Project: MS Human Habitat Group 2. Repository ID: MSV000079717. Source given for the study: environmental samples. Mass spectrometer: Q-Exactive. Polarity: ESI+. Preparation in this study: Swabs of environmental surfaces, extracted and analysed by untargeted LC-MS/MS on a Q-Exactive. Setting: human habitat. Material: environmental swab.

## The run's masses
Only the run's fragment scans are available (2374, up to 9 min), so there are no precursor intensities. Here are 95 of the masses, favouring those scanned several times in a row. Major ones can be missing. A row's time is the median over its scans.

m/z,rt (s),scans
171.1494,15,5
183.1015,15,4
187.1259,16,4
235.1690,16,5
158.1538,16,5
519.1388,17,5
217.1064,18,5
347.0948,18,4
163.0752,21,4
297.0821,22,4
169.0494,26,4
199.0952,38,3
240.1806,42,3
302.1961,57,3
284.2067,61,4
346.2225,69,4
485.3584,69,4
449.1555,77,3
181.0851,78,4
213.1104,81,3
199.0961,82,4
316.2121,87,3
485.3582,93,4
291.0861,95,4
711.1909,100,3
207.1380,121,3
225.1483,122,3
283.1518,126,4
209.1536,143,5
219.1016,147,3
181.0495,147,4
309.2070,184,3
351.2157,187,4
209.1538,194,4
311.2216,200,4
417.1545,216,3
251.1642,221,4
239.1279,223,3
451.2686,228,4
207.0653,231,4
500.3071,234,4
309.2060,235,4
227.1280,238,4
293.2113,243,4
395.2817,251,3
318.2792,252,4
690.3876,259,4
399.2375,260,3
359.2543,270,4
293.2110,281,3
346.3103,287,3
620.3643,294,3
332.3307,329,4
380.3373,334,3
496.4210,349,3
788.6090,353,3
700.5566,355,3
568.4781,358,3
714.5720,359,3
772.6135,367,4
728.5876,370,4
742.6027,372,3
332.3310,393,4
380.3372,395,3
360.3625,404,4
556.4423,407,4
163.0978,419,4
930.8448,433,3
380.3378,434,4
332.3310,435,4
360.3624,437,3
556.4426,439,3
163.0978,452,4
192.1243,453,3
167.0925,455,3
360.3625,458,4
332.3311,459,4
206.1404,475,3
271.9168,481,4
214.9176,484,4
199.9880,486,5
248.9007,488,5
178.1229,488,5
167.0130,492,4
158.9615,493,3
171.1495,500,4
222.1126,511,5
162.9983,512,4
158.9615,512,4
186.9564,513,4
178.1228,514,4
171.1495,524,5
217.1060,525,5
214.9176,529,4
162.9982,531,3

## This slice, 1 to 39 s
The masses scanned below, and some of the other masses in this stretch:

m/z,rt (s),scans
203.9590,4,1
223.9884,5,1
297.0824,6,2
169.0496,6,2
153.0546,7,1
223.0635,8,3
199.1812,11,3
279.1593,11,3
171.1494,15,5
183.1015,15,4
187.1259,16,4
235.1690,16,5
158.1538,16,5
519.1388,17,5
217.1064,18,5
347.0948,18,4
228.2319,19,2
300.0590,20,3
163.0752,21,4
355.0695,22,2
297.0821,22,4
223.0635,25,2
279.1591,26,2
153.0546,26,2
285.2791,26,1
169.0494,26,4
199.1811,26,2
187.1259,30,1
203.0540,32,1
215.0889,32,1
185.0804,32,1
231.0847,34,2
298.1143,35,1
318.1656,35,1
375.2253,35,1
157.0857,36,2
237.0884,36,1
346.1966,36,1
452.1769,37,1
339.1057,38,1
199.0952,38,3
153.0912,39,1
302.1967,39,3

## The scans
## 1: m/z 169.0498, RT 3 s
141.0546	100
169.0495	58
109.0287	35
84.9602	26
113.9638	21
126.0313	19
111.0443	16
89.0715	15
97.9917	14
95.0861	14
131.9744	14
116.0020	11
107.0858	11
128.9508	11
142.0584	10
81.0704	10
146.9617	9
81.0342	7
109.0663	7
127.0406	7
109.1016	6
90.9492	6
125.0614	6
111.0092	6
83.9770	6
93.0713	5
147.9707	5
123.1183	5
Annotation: C8H9O4+; most likely C8H8O4 as [M+H]+. No structure assigned. Confidence 0.95.
Structure candidates for C8H8O4 [M+H]+, most likely first: 2,5-Dimethoxy-1,4-benzoquinone, COC1=CC(=O)C(OC)=CC1=O (0.05); 2,6-Dimethoxyquinone, COC1=CC(=O)C=C(OC)C1=O (0.05); other (0.90)
Peaks: 81.0342 C5H5O+; 81.0704 C6H9+; 109.0287 C6H5O2+; 111.0443 C6H7O2+; 126.0313 C6H6O3+•; 141.0546 C7H9O3+; 169.0495 precursor

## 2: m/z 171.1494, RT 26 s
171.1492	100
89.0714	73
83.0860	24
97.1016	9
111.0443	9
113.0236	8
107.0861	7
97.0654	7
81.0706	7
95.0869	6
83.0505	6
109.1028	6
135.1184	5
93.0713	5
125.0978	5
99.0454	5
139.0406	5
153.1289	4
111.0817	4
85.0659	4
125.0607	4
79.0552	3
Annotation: C9H19N2O+; most likely C9H18N2O as [M+H]+. No structure assigned. Confidence 0.88.
Structure candidates for C9H18N2O [M+H]+, most likely first: 3-Cyclohexyl-1,1-dimethylurea, CN(C)C(=O)NC1CCCCC1 (0.24); 1-Cyclohexyl-3-ethylurea, CCNC(=O)NC1CCCCC1 (0.05); other (0.71)
Peaks: 79.0552 C6H7+; 81.0706 C6H9+; 83.0860 C6H11+; 85.0659 C5H9O+; 89.0714 C3H9N2O+; 97.0654 C6H9O+; 97.1016 C7H13+; 107.0861 C8H11+; 171.1492 precursor

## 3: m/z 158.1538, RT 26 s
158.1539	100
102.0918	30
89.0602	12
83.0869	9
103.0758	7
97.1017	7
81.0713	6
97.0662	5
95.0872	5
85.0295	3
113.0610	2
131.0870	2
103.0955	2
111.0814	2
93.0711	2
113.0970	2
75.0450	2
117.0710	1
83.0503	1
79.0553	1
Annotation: C9H20NO+; most likely C9H19NO as [M+H]+. No structure assigned.

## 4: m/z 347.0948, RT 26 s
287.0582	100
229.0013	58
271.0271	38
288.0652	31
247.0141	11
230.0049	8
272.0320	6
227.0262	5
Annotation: Best ion formula, uncertain: C12H20NaO10+. Another ion of the same compound would help confirm this. Much of the strong signal is not assigned to this ion.

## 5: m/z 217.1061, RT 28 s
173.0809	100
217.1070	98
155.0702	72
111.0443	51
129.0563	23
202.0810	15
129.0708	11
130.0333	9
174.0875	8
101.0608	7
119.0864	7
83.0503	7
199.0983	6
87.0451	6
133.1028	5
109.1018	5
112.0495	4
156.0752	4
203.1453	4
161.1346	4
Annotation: Best ion formula, uncertain: C10H17O5+. Another ion of the same compound would help confirm this. Confidence 0.53.
Peaks: 87.0451 C4H7O2+; 101.0608 C5H9O2+; 109.1018 C8H13+; 111.0443 C6H7O2+; 119.0864 C9H11+; 155.0702 C8H11O3+; 173.0809 C8H13O4+; 217.1070 precursor

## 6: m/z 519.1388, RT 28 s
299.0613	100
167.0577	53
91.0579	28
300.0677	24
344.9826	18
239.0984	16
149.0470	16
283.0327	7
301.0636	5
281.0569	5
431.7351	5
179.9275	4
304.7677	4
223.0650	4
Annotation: Likely siloxane background ion. Confidence 0.95.

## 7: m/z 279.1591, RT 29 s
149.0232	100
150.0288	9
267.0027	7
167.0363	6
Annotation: [M+H]+ of C16H22O4; a weak lead is Dibutyl phthalate, CCCCOC(=O)c1ccccc1C(=O)OCCCC or something close to it. A better scan would help confirm this. Confidence 0.63.
Peaks: 149.0232 C8H5O3+

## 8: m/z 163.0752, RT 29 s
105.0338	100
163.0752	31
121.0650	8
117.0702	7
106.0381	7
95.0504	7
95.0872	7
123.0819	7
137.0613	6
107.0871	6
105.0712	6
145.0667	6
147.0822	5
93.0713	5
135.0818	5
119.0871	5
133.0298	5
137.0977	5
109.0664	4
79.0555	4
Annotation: C10H11O2+; most likely C10H10O2 as [M+H]+. No structure assigned. A better scan would help confirm this. Confidence 0.93.
Structure candidates for C10H10O2 [M+H]+, most likely first: Benzoylacetone, CC(=O)CC(=O)c1ccccc1 (0.29); Allyl benzoate, C=CCOC(=O)c1ccccc1 (0.22); 3-(4-methylpent-3-en-1-ynyl)-2H-furan-5-one, CC(C)=CC#CC1=CC(=O)OC1 (0.05); other (0.44)
Peaks: 105.0338 C7H5O+; 117.0702 C9H9+; 121.0650 C8H9O+; 163.0752 precursor

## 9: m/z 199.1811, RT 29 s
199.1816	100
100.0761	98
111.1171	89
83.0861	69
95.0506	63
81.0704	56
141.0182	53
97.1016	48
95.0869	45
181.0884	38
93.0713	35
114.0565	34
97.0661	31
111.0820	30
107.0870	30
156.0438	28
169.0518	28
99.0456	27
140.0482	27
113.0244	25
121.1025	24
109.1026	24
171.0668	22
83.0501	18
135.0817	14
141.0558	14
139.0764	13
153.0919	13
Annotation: Best ion formula, uncertain: C11H23N2O+. Another ion of the same compound would help confirm this.

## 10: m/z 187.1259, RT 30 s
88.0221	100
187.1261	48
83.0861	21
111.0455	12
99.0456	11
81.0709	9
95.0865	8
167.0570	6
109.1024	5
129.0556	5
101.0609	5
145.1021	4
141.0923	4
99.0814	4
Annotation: Likely 3-cyclohexyl-1,1-dimethylthiourea, CN(C)C(=S)NC1CCCCC1 (C9H18N2S, [M+H]+). A better scan would help confirm this. Confidence 0.71.
Structure candidates for C9H18N2S [M+H]+, most likely first: 3-cyclohexyl-1,1-dimethylthiourea, CN(C)C(=S)NC1CCCCC1 (0.71); other (0.29)
Peaks: 81.0709 C6H9+; 83.0861 C6H11+; 88.0221 C3H6NS+; 95.0865 C7H11+; 187.1261 precursor

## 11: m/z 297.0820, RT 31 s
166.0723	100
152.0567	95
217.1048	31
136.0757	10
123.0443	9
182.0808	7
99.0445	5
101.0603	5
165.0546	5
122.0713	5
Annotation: Fragments with one fitting formula: 122.0713 C6H8N3+, 101.0603 C5H9O2+, 99.0445 C5H7O2+.

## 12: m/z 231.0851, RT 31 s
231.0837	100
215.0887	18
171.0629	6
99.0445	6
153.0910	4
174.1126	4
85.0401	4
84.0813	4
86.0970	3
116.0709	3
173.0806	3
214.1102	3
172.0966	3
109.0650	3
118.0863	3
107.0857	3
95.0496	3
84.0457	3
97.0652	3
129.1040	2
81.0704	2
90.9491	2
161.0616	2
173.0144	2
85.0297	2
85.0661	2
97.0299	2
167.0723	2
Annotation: Fragments with one fitting formula: 109.0650 C7H9O+, 107.0857 C8H11+, 99.0445 C5H7O2+, 97.0652 C6H9O+, 95.0496 C6H7O+, 85.0401 C3H5N2O+, 84.0813 C5H10N+, 81.0704 C6H9+. Commonly read as 84.0813 (lysine or pipecolate immonium), though other structures fit.

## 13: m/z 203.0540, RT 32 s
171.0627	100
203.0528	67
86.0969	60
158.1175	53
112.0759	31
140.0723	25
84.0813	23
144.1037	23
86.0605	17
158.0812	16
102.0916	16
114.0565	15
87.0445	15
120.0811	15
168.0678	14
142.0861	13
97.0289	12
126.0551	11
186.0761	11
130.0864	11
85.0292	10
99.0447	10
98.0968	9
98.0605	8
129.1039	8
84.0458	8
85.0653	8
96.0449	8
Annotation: Best ion formula, uncertain: C7H8N4NaO2+. Another ion of the same compound would help confirm this. Much of the strong signal is not assigned to this ion.

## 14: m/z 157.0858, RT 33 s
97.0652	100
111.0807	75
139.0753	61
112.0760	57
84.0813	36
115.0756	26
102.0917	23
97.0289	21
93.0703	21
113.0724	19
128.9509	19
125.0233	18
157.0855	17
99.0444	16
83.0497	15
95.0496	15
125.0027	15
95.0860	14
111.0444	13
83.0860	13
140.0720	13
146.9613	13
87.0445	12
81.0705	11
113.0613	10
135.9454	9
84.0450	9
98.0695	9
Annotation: Losses from the precursor: H2O to 139.0753, C2H2O to 115.0756, CH2O2 to 111.0807, C2H4O2 to 97.0652. Fragments with one fitting formula: 115.0756 C6H11O2+, 112.0760 C6H10NO+, 111.0807 C7H11O+, 111.0444 C6H7O2+, 99.0444 C5H7O2+, 97.0652 C6H9O+, 97.0289 C5H5O2+, 95.0860 C7H11+, 95.0496 C6H7O+, 93.0703 C7H9+, 87.0445 C4H7O2+, 84.0813 C5H10N+, 84.0450 C4H6NO+, 83.0860 C6H11+, 83.0497 C5H7O+, 81.0705 C6H9+. Commonly read as 84.0813 (lysine or pipecolate immonium), though other structures fit.

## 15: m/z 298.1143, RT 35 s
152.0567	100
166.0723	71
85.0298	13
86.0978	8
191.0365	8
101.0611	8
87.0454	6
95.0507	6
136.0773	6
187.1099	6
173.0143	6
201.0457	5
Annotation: The ion is C11H16N5O5+. Confidence 0.99.
Peaks: 152.0567 C5H6N5O+; 166.0723 C6H8N5O+

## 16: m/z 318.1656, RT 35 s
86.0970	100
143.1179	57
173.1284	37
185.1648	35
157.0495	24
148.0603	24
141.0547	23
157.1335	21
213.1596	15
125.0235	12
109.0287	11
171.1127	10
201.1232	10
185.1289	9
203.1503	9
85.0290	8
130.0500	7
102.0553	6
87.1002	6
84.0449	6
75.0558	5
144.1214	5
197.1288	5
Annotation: C13H24N3O6+; most likely C13H23N3O6 as [M+H]+. No structure assigned. Confidence 0.95.
Peaks: 75.0558 C2H7N2O+; 84.0449 C4H6NO+; 85.0290 C4H5O2+; 86.0970 C5H12N+; 102.0553 C4H8NO2+; 109.0287 C6H5O2+; 125.0235 C6H5O3+; 130.0500 C5H8NO3+; 141.0547 C7H9O3+; 143.1179 C7H15N2O+; 148.0603 C5H10NO4+; 157.0495 C7H9O4+; 157.1335 C8H17N2O+; 171.1127 C8H15N2O2+; 173.1284 C8H17N2O2+; 185.1289 C9H17N2O2+; 185.1648 C10H21N2O+; 197.1288 C10H17N2O2+; 201.1232 C9H17N2O3+; 213.1596 C11H21N2O2+

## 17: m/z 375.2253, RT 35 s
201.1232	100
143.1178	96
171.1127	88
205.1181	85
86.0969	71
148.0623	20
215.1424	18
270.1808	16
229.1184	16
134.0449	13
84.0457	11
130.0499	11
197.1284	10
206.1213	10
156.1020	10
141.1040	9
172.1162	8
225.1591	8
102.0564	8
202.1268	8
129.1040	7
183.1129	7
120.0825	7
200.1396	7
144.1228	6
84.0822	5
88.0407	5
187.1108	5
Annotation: C16H31N4O6+; most likely C16H30N4O6 as [M+H]+. No structure assigned. Confidence 0.87. Class: Polypeptides.
Peaks: 86.0969 C5H12N+; 130.0499 C5H8NO3+; 134.0449 C4H8NO4+; 143.1178 C7H15N2O+; 156.1020 C8H14NO2+; 171.1127 C8H15N2O2+; 183.1129 C9H15N2O2+; 197.1284 C10H17N2O2+; 200.1396 C9H18N3O2+; 201.1232 C9H17N2O3+; 205.1181 C8H17N2O4+; 215.1424 C13H17N3+•; 225.1591 C12H21N2O2+; 229.1184 C10H17N2O4+; 270.1808 C13H24N3O3+

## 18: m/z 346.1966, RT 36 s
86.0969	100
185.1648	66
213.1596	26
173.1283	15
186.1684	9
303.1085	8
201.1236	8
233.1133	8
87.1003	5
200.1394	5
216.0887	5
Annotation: C15H28N3O6+; most likely C15H27N3O6 as [M+H]+. No structure assigned. Confidence 0.96.
Peaks: 86.0969 C5H12N+; 173.1283 C8H17N2O2+; 185.1648 C10H21N2O+; 200.1394 C9H18N3O2+; 201.1236 C9H17N2O3+; 213.1596 C11H21N2O2+; 233.1133 C9H17N2O5+

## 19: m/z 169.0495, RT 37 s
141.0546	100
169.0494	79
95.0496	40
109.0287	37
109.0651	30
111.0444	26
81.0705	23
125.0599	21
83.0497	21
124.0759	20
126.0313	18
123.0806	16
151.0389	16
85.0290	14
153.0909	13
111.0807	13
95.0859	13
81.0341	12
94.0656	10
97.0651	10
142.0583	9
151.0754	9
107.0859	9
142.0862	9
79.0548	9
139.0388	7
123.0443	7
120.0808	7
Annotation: The ion is C8H9O4+. Confidence 1.00.
Peaks: 79.0548 C6H7+; 81.0341 C5H5O+; 81.0705 C6H9+; 83.0497 C5H7O+; 85.0290 C4H5O2+; 95.0496 C6H7O+; 97.0651 C6H9O+; 109.0287 C6H5O2+; 111.0444 C6H7O2+; 123.0443 C7H7O2+; 125.0599 C7H9O2+; 126.0313 C6H6O3+•; 139.0388 C7H7O3+; 141.0546 C7H9O3+; 151.0389 C8H7O3+; 169.0494 precursor

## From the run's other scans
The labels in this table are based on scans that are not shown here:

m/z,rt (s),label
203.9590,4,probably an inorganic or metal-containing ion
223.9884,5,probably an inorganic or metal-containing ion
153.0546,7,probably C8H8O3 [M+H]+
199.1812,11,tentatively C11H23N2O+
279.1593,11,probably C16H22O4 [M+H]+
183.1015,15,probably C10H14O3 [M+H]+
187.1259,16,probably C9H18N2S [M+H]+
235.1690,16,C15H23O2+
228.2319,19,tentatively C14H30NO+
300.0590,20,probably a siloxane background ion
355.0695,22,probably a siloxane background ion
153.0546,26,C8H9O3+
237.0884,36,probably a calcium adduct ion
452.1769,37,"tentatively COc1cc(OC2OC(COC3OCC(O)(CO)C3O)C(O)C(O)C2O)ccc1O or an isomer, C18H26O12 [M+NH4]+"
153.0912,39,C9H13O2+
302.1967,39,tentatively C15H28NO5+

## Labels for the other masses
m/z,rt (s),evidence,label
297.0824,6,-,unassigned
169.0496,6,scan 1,probably C8H8O4 [M+H]+
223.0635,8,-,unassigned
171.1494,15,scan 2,probably C9H18N2O [M+H]+
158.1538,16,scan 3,probably C9H19NO [M+H]+
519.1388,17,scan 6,probably a siloxane background ion
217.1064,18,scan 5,tentatively C10H17O5+
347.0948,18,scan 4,tentatively C12H20NaO10+ (the spectrum may be mixed)
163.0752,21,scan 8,probably C10H10O2 [M+H]+
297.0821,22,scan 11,unassigned
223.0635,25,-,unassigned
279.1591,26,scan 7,"tentatively Dibutyl phthalate or an isomer, C16H22O4 [M+H]+, usually a lab contaminant"
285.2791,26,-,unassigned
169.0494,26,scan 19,C8H9O4+
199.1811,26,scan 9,tentatively C11H23N2O+
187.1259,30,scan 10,"likely 3-cyclohexyl-1,1-dimethylthiourea, C9H18N2S [M+H]+"
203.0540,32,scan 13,tentatively C7H8N4NaO2+ (the spectrum may be mixed)
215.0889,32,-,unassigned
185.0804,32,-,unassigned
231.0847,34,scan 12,unassigned
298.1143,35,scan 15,C11H16N5O5+
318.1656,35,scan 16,probably C13H23N3O6 [M+H]+
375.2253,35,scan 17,probably C16H30N4O6 [M+H]+
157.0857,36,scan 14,unassigned
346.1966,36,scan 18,probably C15H27N3O6 [M+H]+
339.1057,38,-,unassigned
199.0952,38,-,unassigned